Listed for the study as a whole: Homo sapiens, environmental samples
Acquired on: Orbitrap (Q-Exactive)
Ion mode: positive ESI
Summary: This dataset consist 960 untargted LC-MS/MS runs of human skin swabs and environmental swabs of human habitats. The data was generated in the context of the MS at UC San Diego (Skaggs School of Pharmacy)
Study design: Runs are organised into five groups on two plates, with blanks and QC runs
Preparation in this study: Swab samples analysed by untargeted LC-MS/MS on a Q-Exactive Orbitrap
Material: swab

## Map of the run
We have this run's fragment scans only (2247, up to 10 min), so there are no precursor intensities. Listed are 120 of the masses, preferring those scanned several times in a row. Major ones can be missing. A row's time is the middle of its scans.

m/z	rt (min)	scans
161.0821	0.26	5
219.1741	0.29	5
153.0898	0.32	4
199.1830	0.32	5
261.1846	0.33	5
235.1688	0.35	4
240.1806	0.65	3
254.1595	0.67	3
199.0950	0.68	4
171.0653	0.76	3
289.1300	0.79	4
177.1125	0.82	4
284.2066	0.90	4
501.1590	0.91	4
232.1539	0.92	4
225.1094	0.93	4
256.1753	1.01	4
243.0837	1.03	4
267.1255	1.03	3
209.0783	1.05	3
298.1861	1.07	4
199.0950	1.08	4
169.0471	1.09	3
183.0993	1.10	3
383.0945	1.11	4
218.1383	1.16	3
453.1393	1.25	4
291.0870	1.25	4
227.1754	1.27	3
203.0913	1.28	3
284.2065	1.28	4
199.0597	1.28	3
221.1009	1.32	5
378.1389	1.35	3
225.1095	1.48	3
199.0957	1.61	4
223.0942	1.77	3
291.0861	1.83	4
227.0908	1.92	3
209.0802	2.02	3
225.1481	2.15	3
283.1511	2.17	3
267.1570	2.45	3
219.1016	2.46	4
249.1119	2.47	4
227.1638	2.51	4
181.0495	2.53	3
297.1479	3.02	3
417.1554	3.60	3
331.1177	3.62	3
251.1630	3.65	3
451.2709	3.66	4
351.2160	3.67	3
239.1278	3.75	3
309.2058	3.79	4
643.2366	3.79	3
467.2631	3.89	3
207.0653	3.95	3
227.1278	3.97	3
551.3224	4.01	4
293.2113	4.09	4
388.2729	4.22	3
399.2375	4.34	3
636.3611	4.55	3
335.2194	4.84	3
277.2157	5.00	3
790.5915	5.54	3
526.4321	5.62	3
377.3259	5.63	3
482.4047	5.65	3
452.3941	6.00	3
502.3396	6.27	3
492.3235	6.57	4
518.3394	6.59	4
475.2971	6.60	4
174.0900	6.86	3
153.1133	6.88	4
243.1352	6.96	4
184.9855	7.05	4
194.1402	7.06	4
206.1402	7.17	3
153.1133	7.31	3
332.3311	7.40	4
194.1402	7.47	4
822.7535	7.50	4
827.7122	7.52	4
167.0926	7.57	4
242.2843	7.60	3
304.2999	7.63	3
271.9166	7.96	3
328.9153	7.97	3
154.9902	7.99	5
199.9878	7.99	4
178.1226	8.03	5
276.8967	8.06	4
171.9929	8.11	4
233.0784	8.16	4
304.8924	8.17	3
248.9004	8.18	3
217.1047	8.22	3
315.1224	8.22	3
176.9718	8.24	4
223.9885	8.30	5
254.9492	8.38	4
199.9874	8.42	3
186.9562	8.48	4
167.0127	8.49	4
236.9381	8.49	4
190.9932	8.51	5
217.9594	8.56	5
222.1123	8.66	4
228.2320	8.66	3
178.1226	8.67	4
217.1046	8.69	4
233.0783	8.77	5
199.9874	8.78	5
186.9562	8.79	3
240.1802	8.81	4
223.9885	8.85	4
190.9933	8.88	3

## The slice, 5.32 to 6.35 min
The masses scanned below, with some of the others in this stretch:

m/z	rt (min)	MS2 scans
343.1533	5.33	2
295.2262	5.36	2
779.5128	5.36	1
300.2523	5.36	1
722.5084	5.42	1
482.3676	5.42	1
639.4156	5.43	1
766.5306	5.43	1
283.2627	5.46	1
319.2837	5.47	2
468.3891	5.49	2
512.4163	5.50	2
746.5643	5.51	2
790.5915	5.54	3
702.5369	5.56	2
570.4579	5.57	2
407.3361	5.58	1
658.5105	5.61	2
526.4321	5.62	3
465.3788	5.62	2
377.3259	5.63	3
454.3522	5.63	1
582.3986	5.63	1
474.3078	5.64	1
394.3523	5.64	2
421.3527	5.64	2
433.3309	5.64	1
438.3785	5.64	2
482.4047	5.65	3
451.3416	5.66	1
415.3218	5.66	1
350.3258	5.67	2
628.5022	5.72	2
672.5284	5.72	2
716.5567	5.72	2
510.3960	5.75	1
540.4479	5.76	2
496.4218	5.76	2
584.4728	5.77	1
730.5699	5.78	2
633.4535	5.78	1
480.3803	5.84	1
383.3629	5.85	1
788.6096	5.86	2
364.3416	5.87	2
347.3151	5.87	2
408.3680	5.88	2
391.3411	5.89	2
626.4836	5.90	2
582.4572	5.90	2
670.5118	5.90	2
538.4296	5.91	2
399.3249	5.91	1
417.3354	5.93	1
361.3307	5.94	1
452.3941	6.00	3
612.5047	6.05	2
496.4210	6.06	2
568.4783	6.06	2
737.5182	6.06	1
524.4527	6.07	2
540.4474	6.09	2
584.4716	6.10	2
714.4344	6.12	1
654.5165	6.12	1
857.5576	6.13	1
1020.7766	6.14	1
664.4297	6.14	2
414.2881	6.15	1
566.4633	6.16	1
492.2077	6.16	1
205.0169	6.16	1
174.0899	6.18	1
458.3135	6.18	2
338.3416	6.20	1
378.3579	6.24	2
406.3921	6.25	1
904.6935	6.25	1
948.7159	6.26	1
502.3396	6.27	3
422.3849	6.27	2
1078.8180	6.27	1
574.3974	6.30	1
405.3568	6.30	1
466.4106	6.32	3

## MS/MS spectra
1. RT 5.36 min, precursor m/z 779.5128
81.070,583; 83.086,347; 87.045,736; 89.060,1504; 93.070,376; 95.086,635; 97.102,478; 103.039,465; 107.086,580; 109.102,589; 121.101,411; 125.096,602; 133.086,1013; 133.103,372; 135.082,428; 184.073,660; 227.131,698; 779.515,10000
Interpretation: Fragments with one fitting formula: 121.101 C9H13+, 109.102 C8H13+, 107.086 C8H11+, 103.039 C4H7O3+, 97.102 C7H13+, 95.086 C7H11+, 93.070 C7H9+, 89.060 C4H9O2+, 87.045 C4H7O2+, 83.086 C6H11+, 81.070 C6H9+. No confident formula. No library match.

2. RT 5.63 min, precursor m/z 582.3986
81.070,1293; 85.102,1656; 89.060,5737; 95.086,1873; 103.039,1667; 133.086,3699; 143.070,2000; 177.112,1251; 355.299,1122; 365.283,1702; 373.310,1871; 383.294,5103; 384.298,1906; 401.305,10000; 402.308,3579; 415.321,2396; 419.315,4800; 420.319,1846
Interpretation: Likely formula C32H52O8 ([M+NH4]+, ion C32H56NO8+). Confidence 0.82.
Annotated peaks: 419.315 C26H43O4+; 415.321 C27H43O3+; 401.305 C26H41O3+; 373.310 C25H41O2+; 355.299 C25H39O+; 143.070 C7H11O3+; 103.039 C4H7O3+; 95.086 C7H11+; 85.102 C6H13+; 81.070 C6H9+

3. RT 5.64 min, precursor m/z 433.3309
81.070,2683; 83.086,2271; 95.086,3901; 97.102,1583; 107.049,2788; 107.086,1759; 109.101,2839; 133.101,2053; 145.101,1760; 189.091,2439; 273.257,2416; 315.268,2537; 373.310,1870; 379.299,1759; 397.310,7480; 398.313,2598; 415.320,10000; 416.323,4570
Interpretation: The ion is C27H45O4+. Confidence 1.00. Likely class: Steroids and steroid derivatives.
Annotated peaks: 415.320 C27H43O3+ (H2O lost); 397.310 C27H41O2+ (2 H2O lost); 379.299 C27H39O+ (3 H2O lost); 373.310 C25H41O2+ (C2H4O2 lost); 315.268 C22H35O+; 273.257 C20H33+; 189.091 C12H13O2+; 145.101 C11H13+; 109.101 C8H13+; 107.086 C8H11+; 107.049 C7H7O+; 97.102 C7H13+; 95.086 C7H11+; 83.086 C6H11+; 81.070 C6H9+

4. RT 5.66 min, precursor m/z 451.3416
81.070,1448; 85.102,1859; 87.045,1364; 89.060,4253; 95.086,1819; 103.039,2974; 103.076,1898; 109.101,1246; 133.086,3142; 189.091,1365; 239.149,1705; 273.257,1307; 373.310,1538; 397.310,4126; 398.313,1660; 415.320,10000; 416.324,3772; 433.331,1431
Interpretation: The ion is C27H47O5+. Confidence 0.93.
Annotated peaks: 433.331 C27H45O4+ (H2O lost); 415.320 C27H43O3+ (2 H2O lost); 397.310 C27H41O2+ (3 H2O lost); 373.310 C25H41O2+ (C2H6O3 lost); 273.257 C20H33+; 189.091 C12H13O2+; 109.101 C8H13+; 103.076 C5H11O2+; 103.039 C4H7O3+; 95.086 C7H11+; 87.045 C4H7O2+; 85.102 C6H13+; 81.070 C6H9+

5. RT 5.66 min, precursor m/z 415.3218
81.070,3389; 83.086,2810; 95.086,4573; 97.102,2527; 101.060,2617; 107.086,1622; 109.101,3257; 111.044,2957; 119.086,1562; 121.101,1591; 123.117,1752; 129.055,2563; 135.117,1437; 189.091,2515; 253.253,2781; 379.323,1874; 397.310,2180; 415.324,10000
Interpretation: Fragments with one fitting formula: 135.117 C10H15+, 123.117 C9H15+, 121.101 C9H13+, 119.086 C9H11+, 111.044 C6H7O2+, 109.101 C8H13+, 107.086 C8H11+, 101.060 C5H9O2+, 97.102 C7H13+, 95.086 C7H11+, 83.086 C6H11+, 81.070 C6H9+. No confident formula. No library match.

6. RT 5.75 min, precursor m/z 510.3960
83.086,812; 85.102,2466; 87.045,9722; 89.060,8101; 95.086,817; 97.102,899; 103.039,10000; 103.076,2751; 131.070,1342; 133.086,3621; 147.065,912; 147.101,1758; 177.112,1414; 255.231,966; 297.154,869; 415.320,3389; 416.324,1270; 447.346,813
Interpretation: Likely formula C26H52O8 ([M+NH4]+, ion C26H56NO8+). Confidence 0.94.
Structure candidates for C26H52O8 [M+NH4]+, most likely first: CCCCCCCCCCCCCCOCCOCCOCCOCCOCCOCC(=O)O, p=0.13; none of these, p=0.87
Annotated peaks: 297.154 C12H25O8+; 255.231 C16H31O2+; 177.112 C8H17O4+; 147.101 C7H15O3+; 147.065 C6H11O4+; 131.070 C6H11O3+; 103.076 C5H11O2+; 103.039 C4H7O3+; 97.102 C7H13+; 95.086 C7H11+; 89.060 C4H9O2+; 87.045 C4H7O2+; 85.102 C6H13+; 83.086 C6H11+

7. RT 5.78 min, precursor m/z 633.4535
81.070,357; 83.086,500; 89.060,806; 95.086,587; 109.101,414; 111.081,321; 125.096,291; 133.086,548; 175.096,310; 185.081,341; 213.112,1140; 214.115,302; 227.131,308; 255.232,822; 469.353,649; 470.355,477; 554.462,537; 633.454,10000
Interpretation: Likely formula C32H66O10 ([M+Na]+, ion C32H66NaO10+). Confidence 0.92. Likely class: Organooxygen compounds. Another ion of the same compound would help confirm this.
Annotated peaks: 633.454 C32H66NaO10+ precursor; 469.353 C25H50NaO6+; 255.232 C16H31O2+; 213.112 C11H17O4+; 185.081 C9H13O4+; 175.096 C8H15O4+; 111.081 C7H11O+; 109.101 C8H13+; 95.086 C7H11+; 89.060 C4H9O2+; 83.086 C6H11+; 81.070 C6H9+

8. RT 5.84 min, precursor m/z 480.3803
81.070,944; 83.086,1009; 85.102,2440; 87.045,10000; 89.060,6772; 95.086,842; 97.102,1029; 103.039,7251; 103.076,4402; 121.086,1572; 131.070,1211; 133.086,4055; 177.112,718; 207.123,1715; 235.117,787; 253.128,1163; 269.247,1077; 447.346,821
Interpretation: Fragments with one fitting formula: 121.086 C5H13O3+, 103.076 C5H11O2+, 103.039 C4H7O3+, 97.102 C7H13+, 95.086 C7H11+, 89.060 C4H9O2+, 87.045 C4H7O2+, 85.102 C6H13+, 83.086 C6H11+, 81.070 C6H9+. Tentative formulas, best first: C25H55NO5P+, score 0.36. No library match.

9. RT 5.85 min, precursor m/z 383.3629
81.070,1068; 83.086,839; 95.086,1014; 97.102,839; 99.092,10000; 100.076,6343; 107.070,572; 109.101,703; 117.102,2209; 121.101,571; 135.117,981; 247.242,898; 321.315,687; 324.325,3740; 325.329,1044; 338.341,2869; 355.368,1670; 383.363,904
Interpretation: Likely formula C23H46N2O2 ([M+H]+, ion C23H47N2O2+). Confidence 0.93.
Annotated peaks: 383.363 C23H47N2O2+ precursor; 355.368 C22H47N2O+ (CO lost); 338.341 C22H44NO+ (CH3NO lost); 324.325 C21H42NO+ (C2H5NO lost); 321.315 C22H41O+ (CH6N2O lost); 135.117 C10H15+; 121.101 C9H13+; 117.102 C5H13N2O+; 109.101 C8H13+; 100.076 C5H10NO+; 99.092 C5H11N2+; 97.102 C7H13+; 95.086 C7H11+; 83.086 C6H11+; 81.070 C6H9+

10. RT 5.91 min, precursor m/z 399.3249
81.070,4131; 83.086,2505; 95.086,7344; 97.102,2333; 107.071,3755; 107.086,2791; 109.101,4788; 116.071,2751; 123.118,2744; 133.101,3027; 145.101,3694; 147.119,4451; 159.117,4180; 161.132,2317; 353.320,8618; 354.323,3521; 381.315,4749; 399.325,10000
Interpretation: The ion is C27H43O2+. Confidence 1.00.
Annotated peaks: 399.325 C27H43O2+ precursor; 381.315 C27H41O+ (H2O lost); 353.320 C26H41+ (CH2O2 lost); 161.132 C12H17+; 159.117 C12H15+; 145.101 C11H13+; 109.101 C8H13+; 107.086 C8H11+; 97.102 C7H13+; 95.086 C7H11+; 83.086 C6H11+; 81.070 C6H9+

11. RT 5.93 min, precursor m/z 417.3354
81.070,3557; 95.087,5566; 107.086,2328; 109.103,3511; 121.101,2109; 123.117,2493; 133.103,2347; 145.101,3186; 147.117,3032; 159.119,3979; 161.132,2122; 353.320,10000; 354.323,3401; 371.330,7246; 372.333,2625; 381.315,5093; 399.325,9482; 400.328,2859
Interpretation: Level 3: related to the [M+H]+ ion of 15-ketocholestane, CC(C)CCCC(C)C1CC(=O)C2C3CCC4CC(O)CCC4(C)C3CCC12C, with +O -H2 (+13.9793 Da). That gives C27H44O3 ([M+H]+). The scaffold is a hypothesis.
Annotated peaks: 399.325 C27H43O2+ (H2O lost); 381.315 C27H41O+ (2 H2O lost); 161.132 C12H17+; 147.117 C11H15+; 145.101 C11H13+; 123.117 C9H15+; 121.101 C9H13+; 107.086 C8H11+; 81.070 C6H9+

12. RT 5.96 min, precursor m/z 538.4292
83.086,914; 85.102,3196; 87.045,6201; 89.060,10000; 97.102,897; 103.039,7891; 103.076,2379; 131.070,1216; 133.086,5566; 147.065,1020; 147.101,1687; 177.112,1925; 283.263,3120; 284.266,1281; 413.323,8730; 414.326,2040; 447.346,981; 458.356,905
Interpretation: Likely formula C28H56O8 ([M+NH4]+, ion C28H60NO8+). Confidence 0.98.
Structure candidates for C28H56O8 [M+NH4]+, most likely first: CCCCCCCCCCCCCCCCOCCOCCOCCOCCOCCOCC(=O)O, p=0.27; none of these, p=0.73
Annotated peaks: 283.263 C18H35O2+; 147.101 C7H15O3+; 147.065 C6H11O4+; 131.070 C6H11O3+; 103.076 C5H11O2+; 103.039 C4H7O3+; 97.102 C7H13+; 87.045 C4H7O2+; 85.102 C6H13+; 83.086 C6H11+

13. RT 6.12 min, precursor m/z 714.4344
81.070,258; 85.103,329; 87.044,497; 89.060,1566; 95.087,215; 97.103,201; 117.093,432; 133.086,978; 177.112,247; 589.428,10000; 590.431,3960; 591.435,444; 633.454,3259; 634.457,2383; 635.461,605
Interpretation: Fragments with one fitting formula: 89.060 C4H9O2+. Tentative formulas, best first: C37H65NO10P+, score 0.11. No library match.

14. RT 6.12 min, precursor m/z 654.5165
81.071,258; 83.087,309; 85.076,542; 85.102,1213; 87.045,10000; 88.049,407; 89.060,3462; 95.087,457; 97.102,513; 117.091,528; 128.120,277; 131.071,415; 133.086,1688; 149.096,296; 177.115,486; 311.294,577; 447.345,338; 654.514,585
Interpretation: Likely formula C34H68O10 ([M+NH4]+, ion C34H72NO10+). Confidence 0.94.
Structure candidates for C34H68O10 [M+NH4]+, most likely first: CCCCCCCCCCCCCCCCOCCOCCOCCOCCOCCOCCOCCOCCOC(C)=O, p=0.46; CCCCCCCCCCCCCCCCCC(=O)OCCOCCOCCOCCOCCOCCOCCOCCO, p=0.05; none of these, p=0.49
Annotated peaks: 654.514 C34H72NO10+ precursor; 311.294 C20H39O2+; 131.071 C6H11O3+; 117.091 C6H13O2+; 97.102 C7H13+; 87.045 C4H7O2+; 85.102 C6H13+

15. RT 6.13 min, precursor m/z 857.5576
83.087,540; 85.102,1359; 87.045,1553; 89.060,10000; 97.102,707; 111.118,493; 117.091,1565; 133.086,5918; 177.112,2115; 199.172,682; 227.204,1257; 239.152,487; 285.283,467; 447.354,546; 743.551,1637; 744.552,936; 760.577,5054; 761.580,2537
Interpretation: Fragments with one fitting formula: 117.091 C6H13O2+, 97.102 C7H13+, 89.060 C4H9O2+, 85.102 C6H13+. No confident formula. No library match.

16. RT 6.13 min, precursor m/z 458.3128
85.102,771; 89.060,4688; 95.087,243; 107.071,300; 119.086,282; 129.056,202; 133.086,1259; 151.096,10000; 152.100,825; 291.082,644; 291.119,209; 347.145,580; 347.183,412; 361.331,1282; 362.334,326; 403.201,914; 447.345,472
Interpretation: Tentatively 2-[2-(2-pentadecoxyethoxy)ethoxy]ethyl hydrogen sulfate, CCCCCCCCCCCCCCCOCCOCCOCCOS(=O)(=O)O or a related isomer (C21H44O7S, [M+NH4]+). Confidence 0.69. Likely class: Organic sulfuric acids and derivatives.
Annotated peaks: 361.331 C21H45O4+ (H3NO3S lost); 151.096 C6H15O4+; 89.060 C4H9O2+; 85.102 C6H13+

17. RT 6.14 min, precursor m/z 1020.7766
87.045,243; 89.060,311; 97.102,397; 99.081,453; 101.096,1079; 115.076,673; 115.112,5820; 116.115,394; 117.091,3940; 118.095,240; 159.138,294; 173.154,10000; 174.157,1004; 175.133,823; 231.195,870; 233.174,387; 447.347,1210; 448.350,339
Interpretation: Ion formula probably C52H110NO17+. Confidence 0.64.
Structure candidates for C52H106O17 [M+NH4]+, most likely first: CCCCOCC(C)OCC(C)OCC(C)OCC(C)OCC(C)OCC(C)OCC(C)OCC(C)OCC(C)OCC(C)OCC(C)OCC(C)OCC(C)OCC(C)OCC(C)OCC(C)O, p=0.48; none of these, p=0.52
Annotated peaks: 447.347 C28H47O4+; 231.195 C13H27O3+; 175.133 C9H19O3+; 173.154 C10H21O2+; 117.091 C6H13O2+; 115.112 C7H15O+; 115.076 C6H11O2+; 101.096 C6H13O+; 99.081 C6H11O+

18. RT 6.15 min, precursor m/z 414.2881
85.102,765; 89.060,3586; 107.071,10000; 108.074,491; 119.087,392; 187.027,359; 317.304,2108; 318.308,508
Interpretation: Tentatively 2-(2-pentadecoxyethoxy)ethyl hydrogen sulfate, CCCCCCCCCCCCCCCOCCOCCOS(=O)(=O)O or a related isomer (C19H40O6S, [M+NH4]+). Confidence 0.68. Likely class: Organic sulfuric acids and derivatives.
Annotated peaks: 317.304 C19H41O3+ (H3NO3S lost); 107.071 C4H11O3+; 89.060 C4H9O2+; 85.102 C6H13+

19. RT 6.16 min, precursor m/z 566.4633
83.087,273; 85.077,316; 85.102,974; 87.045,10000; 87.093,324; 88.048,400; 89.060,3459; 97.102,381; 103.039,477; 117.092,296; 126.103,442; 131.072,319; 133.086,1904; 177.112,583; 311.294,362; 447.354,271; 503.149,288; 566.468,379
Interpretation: Tentatively CCCCCCCCCCCCCCCCOCCOCCOCCOCCOCCOCCOC(C)=O or a related isomer (C30H60O8, [M+NH4]+). Confidence 0.54.
Annotated peaks: 566.468 C30H64NO8+ precursor; 103.039 C4H7O3+; 87.045 C4H7O2+; 85.102 C6H13+

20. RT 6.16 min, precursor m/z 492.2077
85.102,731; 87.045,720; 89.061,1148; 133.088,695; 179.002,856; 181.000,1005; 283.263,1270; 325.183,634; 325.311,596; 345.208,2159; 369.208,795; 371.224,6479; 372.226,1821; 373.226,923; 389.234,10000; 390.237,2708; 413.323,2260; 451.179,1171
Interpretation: Fragments with one fitting formula: 87.045 C4H7O2+, 85.102 C6H13+. No confident formula. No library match.

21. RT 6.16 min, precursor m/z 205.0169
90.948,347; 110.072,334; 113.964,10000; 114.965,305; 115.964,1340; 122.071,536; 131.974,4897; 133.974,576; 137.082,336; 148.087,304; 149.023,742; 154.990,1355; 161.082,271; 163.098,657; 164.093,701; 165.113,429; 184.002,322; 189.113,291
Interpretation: Reads as iron adduct ion (FeC7H9N4+). Confidence 0.77.

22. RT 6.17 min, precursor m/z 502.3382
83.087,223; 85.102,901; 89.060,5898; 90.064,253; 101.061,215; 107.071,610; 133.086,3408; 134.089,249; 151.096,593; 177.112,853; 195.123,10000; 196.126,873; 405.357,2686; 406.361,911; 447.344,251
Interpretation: Tentatively CCCCCCCCCCCCCCCOCCOCCOCCOCCOS(=O)(=O)O or a related isomer (C23H48O8S, [M+NH4]+). Confidence 0.64. Likely class: Organic sulfuric acids and derivatives.
Annotated peaks: 405.357 C23H49O5+ (H3NO3S lost); 195.123 C8H19O5+; 177.112 C8H17O4+; 151.096 C6H15O4+; 107.071 C4H11O3+; 89.060 C4H9O2+; 85.102 C6H13+

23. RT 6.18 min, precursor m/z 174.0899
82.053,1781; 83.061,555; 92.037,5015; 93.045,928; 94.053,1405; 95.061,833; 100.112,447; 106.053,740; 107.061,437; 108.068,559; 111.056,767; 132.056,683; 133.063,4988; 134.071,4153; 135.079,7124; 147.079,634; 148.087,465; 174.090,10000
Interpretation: Fragments with one fitting formula: 134.071 C7H8N3+, 132.056 C7H6N3+, 107.061 C6H7N2+, 95.061 C5H7N2+. No confident formula. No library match.

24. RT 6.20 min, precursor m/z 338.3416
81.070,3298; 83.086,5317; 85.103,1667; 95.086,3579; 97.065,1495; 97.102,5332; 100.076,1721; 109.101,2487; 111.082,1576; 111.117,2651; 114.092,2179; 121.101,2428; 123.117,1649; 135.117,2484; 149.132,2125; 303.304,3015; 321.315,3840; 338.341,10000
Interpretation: Likely formula C22H43NO ([M+H]+, ion C22H44NO+). Confidence 0.98. Likely class: Fatty Acyls.
Annotated peaks: 338.341 C22H44NO+ precursor; 321.315 C22H41O+ (NH3 lost); 303.304 C22H39+ (H2O + NH3 lost); 149.132 C11H17+; 135.117 C10H15+; 123.117 C9H15+; 121.101 C9H13+; 114.092 C6H12NO+; 111.117 C8H15+; 109.101 C8H13+; 100.076 C5H10NO+; 97.102 C7H13+; 97.065 C6H9O+; 95.086 C7H11+; 83.086 C6H11+; 81.070 C6H9+

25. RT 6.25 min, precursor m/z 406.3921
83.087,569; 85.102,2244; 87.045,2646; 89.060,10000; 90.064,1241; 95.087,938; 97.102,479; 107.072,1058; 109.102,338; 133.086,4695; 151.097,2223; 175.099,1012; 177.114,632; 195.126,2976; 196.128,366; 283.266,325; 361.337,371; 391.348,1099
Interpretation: Fragments with one fitting formula: 89.060 C4H9O2+, 87.045 C4H7O2+, 85.102 C6H13+. No confident formula. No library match.

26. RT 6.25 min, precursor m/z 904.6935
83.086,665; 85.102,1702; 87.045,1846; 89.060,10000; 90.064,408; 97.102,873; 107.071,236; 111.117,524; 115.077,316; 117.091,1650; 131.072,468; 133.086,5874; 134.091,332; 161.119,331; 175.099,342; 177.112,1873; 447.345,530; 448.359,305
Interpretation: Likely formula C46H94O15 ([M+NH4]+, ion C46H98NO15+). Confidence 0.88. Likely class: Organooxygen compounds.
Structure candidates for C46H94O15 [M+NH4]+, most likely first: CCCCCCCCCCCCCCCCCCOCCOCCOCCOCCOCCOCCOCCOCCOCCOCCOCCOCCOCCOCCO, p=0.48; none of these, p=0.52
Annotated peaks: 447.345 C28H47O4+; 177.112 C8H17O4+; 117.091 C6H13O2+; 111.117 C8H15+; 97.102 C7H13+; 89.060 C4H9O2+; 87.045 C4H7O2+; 85.102 C6H13+; 83.086 C6H11+

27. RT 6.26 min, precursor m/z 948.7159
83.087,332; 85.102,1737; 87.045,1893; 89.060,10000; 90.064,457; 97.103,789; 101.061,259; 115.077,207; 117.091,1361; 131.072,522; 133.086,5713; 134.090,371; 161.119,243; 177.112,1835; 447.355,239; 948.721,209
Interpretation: Likely formula C48H98O16 ([M+NH4]+, ion C48H102NO16+). Confidence 0.89.
Structure candidates for C48H98O16 [M+NH4]+, most likely first: CCCCCCCCCCCCCCCCCCOCCOCCOCCOCCOCCOCCOCCOCCOCCOCCOCCOCCOCCOCCOCCO, p=0.48; none of these, p=0.52
Annotated peaks: 948.721 C48H102NO16+ precursor; 177.112 C8H17O4+; 117.091 C6H13O2+; 89.060 C4H9O2+; 87.045 C4H7O2+; 85.102 C6H13+

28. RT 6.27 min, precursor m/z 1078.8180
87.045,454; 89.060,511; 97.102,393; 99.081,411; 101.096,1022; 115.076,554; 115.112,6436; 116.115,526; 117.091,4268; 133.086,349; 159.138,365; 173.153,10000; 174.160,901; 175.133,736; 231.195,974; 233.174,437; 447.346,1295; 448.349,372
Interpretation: Fragments with one fitting formula: 117.091 C6H13O2+, 115.112 C7H15O+, 115.076 C6H11O2+, 101.096 C6H13O+, 89.060 C4H9O2+. No confident formula. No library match.

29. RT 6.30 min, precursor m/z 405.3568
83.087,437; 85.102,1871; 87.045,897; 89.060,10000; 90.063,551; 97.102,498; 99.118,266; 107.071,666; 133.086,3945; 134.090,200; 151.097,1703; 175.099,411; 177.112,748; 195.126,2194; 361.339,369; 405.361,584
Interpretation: Tentatively 2-[2-[2-(2-pentadecoxyethoxy)ethoxy]ethoxy]ethanol, CCCCCCCCCCCCCCCOCCOCCOCCOCCO or a related isomer (C23H48O5, [M+H]+). Confidence 0.69. Likely class: Organooxygen compounds.
Annotated peaks: 405.361 C23H49O5+ precursor; 151.097 C6H15O4+; 107.071 C4H11O3+; 97.102 C7H13+; 87.045 C4H7O2+; 85.102 C6H13+

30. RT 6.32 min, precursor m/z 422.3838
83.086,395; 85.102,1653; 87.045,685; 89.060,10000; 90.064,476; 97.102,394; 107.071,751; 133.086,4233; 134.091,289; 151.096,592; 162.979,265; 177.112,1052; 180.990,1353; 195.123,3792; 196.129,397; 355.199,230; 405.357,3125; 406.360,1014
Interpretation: Appears at about the same time as scan 29, and the two masses fit one molecule, C23H48O5, as [M+H]+ there and [M+NH4]+ here. Tentatively 2-[2-[2-(2-pentadecoxyethoxy)ethoxy]ethoxy]ethanol, CCCCCCCCCCCCCCCOCCOCCOCCOCCO or a related isomer (C23H48O5, [M+NH4]+). Confidence 0.53. Likely class: Organooxygen compounds.
Annotated peaks: 405.357 C23H49O5+ (NH3 lost); 195.123 C8H19O5+; 151.096 C6H15O4+; 107.071 C4H11O3+; 87.045 C4H7O2+; 85.102 C6H13+

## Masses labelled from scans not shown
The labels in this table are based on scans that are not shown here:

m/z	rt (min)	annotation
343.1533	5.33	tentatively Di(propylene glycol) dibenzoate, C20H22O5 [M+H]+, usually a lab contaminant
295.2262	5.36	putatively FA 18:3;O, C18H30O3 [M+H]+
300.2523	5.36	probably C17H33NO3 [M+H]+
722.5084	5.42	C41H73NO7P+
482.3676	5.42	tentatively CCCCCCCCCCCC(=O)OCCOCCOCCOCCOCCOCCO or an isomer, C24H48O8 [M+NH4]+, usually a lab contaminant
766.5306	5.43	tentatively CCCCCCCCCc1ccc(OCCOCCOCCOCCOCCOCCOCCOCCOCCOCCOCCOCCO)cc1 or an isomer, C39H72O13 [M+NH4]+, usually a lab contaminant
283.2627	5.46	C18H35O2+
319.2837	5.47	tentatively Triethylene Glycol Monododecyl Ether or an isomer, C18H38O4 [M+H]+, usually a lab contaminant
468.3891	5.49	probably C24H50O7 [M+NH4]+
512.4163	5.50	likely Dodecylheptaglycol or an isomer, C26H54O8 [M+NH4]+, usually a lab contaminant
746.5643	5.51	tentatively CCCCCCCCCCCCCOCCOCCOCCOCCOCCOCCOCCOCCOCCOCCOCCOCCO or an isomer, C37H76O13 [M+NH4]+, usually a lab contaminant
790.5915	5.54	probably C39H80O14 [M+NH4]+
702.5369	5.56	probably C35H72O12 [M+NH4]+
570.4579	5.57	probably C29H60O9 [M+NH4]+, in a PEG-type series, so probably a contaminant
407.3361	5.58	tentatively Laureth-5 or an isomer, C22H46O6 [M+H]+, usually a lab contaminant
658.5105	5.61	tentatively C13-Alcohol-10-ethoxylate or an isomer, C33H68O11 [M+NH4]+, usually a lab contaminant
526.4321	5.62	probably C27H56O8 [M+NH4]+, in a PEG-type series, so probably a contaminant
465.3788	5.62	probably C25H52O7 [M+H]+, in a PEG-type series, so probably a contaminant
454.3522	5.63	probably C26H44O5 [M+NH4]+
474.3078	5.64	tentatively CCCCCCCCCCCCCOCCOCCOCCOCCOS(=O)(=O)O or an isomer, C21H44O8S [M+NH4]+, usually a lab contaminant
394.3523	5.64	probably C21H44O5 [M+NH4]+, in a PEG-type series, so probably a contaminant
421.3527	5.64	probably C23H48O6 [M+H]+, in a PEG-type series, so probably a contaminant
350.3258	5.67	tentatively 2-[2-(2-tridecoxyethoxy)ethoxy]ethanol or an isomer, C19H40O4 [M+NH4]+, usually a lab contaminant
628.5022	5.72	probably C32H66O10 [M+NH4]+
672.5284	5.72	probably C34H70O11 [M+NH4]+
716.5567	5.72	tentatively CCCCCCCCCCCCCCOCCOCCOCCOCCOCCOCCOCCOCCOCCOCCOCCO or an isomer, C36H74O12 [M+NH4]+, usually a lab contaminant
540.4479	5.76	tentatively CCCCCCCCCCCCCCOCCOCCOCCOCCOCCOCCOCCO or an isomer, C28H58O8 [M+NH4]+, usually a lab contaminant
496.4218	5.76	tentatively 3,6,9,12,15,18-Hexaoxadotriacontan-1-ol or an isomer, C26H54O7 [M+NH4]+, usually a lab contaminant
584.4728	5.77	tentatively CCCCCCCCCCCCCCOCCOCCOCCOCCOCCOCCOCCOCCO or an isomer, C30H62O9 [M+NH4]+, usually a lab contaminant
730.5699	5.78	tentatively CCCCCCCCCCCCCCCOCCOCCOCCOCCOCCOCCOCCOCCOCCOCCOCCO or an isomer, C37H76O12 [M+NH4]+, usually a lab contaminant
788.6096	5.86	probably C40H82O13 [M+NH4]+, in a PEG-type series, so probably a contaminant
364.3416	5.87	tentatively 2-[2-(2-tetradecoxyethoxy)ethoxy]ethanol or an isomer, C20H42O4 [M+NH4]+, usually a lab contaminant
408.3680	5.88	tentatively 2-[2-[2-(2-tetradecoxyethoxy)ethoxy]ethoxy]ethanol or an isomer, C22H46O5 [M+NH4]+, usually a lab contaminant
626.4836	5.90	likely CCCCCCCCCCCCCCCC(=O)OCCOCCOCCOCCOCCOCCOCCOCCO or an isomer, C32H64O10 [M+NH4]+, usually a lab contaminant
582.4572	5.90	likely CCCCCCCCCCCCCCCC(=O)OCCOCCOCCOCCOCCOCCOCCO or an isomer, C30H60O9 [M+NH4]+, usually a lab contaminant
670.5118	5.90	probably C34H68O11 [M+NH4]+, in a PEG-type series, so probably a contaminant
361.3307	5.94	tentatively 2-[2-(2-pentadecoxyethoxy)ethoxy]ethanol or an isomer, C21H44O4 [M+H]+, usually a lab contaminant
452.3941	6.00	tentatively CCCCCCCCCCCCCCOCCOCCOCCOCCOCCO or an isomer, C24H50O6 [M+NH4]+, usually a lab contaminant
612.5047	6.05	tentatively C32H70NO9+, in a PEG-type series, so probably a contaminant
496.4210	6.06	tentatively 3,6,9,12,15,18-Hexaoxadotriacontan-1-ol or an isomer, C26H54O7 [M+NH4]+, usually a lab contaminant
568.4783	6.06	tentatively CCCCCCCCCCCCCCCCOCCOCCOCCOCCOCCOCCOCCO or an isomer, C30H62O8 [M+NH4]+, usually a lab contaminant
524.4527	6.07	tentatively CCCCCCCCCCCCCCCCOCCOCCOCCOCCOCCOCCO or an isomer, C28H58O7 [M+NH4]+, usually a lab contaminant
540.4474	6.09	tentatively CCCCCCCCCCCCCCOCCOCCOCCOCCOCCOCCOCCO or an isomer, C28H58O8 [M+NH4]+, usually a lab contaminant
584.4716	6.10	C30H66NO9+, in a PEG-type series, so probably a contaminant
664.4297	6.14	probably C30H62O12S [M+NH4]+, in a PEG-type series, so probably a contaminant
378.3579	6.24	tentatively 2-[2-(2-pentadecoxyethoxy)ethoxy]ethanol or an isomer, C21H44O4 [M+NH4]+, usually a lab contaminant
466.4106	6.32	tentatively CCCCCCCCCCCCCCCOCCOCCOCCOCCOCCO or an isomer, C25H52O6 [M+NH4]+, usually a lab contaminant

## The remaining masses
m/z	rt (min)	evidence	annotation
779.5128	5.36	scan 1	unlabelled
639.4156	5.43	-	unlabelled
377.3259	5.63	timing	probably [M+H]+ of the molecule that gives 394.3523 (C21H44O5), in a PEG-type series, so probably a contaminant
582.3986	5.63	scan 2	probably C32H52O8 [M+NH4]+
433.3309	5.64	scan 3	C27H45O4+
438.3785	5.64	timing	probably [M+NH4]+ of the molecule that gives 421.3527 (C23H48O6), in a PEG-type series, so probably a contaminant
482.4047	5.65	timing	probably [M+NH4]+ of the molecule that gives 465.3788 (C25H52O7), in a PEG-type series, so probably a contaminant
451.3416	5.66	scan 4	C27H47O5+
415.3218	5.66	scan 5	unlabelled
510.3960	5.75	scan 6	probably C26H52O8 [M+NH4]+
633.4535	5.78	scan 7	probably C32H66O10 [M+Na]+
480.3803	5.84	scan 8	unlabelled
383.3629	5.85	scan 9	probably C23H46N2O2 [M+H]+
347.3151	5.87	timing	probably [M+H]+ of the molecule that gives 364.3416 (tentatively 2-[2-(2-tetradecoxyethoxy)ethoxy]ethanol or an isomer), usually a lab contaminant
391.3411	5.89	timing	probably [M+H]+ of the molecule that gives 408.3680 (C22H46O5), usually a lab contaminant
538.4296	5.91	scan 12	probably C28H56O8 [M+NH4]+, in a PEG-type series, so probably a contaminant
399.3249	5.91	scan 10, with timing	probably [M+H-H2O]+ of the molecule that gives 417.3354 (C27H44O3)
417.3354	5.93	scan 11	probably C27H44O3 [M+H]+
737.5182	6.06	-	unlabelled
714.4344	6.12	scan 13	unlabelled
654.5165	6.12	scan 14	probably C34H68O10 [M+NH4]+
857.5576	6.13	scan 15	unlabelled
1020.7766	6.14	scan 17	tentatively C52H110NO17+
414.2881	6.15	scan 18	tentatively 2-(2-pentadecoxyethoxy)ethyl hydrogen sulfate or an isomer, C19H40O6S [M+NH4]+, usually a lab contaminant
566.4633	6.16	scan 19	tentatively CCCCCCCCCCCCCCCCOCCOCCOCCOCCOCCOCCOC(C)=O or an isomer, C30H60O8 [M+NH4]+, usually a lab contaminant
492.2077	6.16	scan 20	unlabelled
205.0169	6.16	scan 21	probably an iron adduct ion
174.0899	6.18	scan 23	unlabelled
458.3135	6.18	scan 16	tentatively 2-[2-(2-pentadecoxyethoxy)ethoxy]ethyl hydrogen sulfate or an isomer, C21H44O7S [M+NH4]+, usually a lab contaminant
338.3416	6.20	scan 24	probably C22H43NO [M+H]+
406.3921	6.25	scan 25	unlabelled
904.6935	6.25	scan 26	probably C46H94O15 [M+NH4]+
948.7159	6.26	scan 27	probably C48H98O16 [M+NH4]+
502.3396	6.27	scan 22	tentatively CCCCCCCCCCCCCCCOCCOCCOCCOCCOS(=O)(=O)O or an isomer, C23H48O8S [M+NH4]+, usually a lab contaminant
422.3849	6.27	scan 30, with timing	probably [M+NH4]+ of the molecule that gives 405.3568 (C23H48O5), usually a lab contaminant
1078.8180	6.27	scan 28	unlabelled
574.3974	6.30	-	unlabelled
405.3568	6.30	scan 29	tentatively 2-[2-[2-(2-pentadecoxyethoxy)ethoxy]ethoxy]ethanol or an isomer, C23H48O5 [M+H]+, usually a lab contaminant

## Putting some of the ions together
- At 5.62 min, 2 masses probably come from one molecule, C25H52O7, in a PEG-type series, so probably a contaminant: 465.3788 [M+H]+ and 482.4047 [M+NH4]+.
- At 5.64 min, 2 masses probably come from one molecule, C21H44O5, in a PEG-type series, so probably a contaminant: 394.3523 [M+NH4]+ and 377.3259 [M+H]+.
- At 5.64 min, 2 masses probably come from one molecule, C23H48O6, in a PEG-type series, so probably a contaminant: 421.3527 [M+H]+ and 438.3785 [M+NH4]+.
- At 5.87 min, 2 masses probably come from one molecule, tentatively 2-[2-(2-tetradecoxyethoxy)ethoxy]ethanol or an isomer (C20H42O4), usually a lab contaminant: 364.3416 [M+NH4]+ and 347.3151 [M+H]+.
- At 5.88 min, 2 masses probably come from one molecule, tentatively 2-[2-[2-(2-tetradecoxyethoxy)ethoxy]ethoxy]ethanol or an isomer (C22H46O5), usually a lab contaminant: 408.3680 [M+NH4]+ and 391.3411 [M+H]+.
- At 5.93 min, 2 masses probably come from one molecule, C27H44O3: 417.3354 [M+H]+ and 399.3249 [M+H-H2O]+.
- At 6.30 min, 2 masses probably come from one molecule, tentatively 2-[2-[2-(2-pentadecoxyethoxy)ethoxy]ethoxy]ethanol or an isomer (C23H48O5), usually a lab contaminant: 405.3568 [M+H]+ and 422.3849 [M+NH4]+.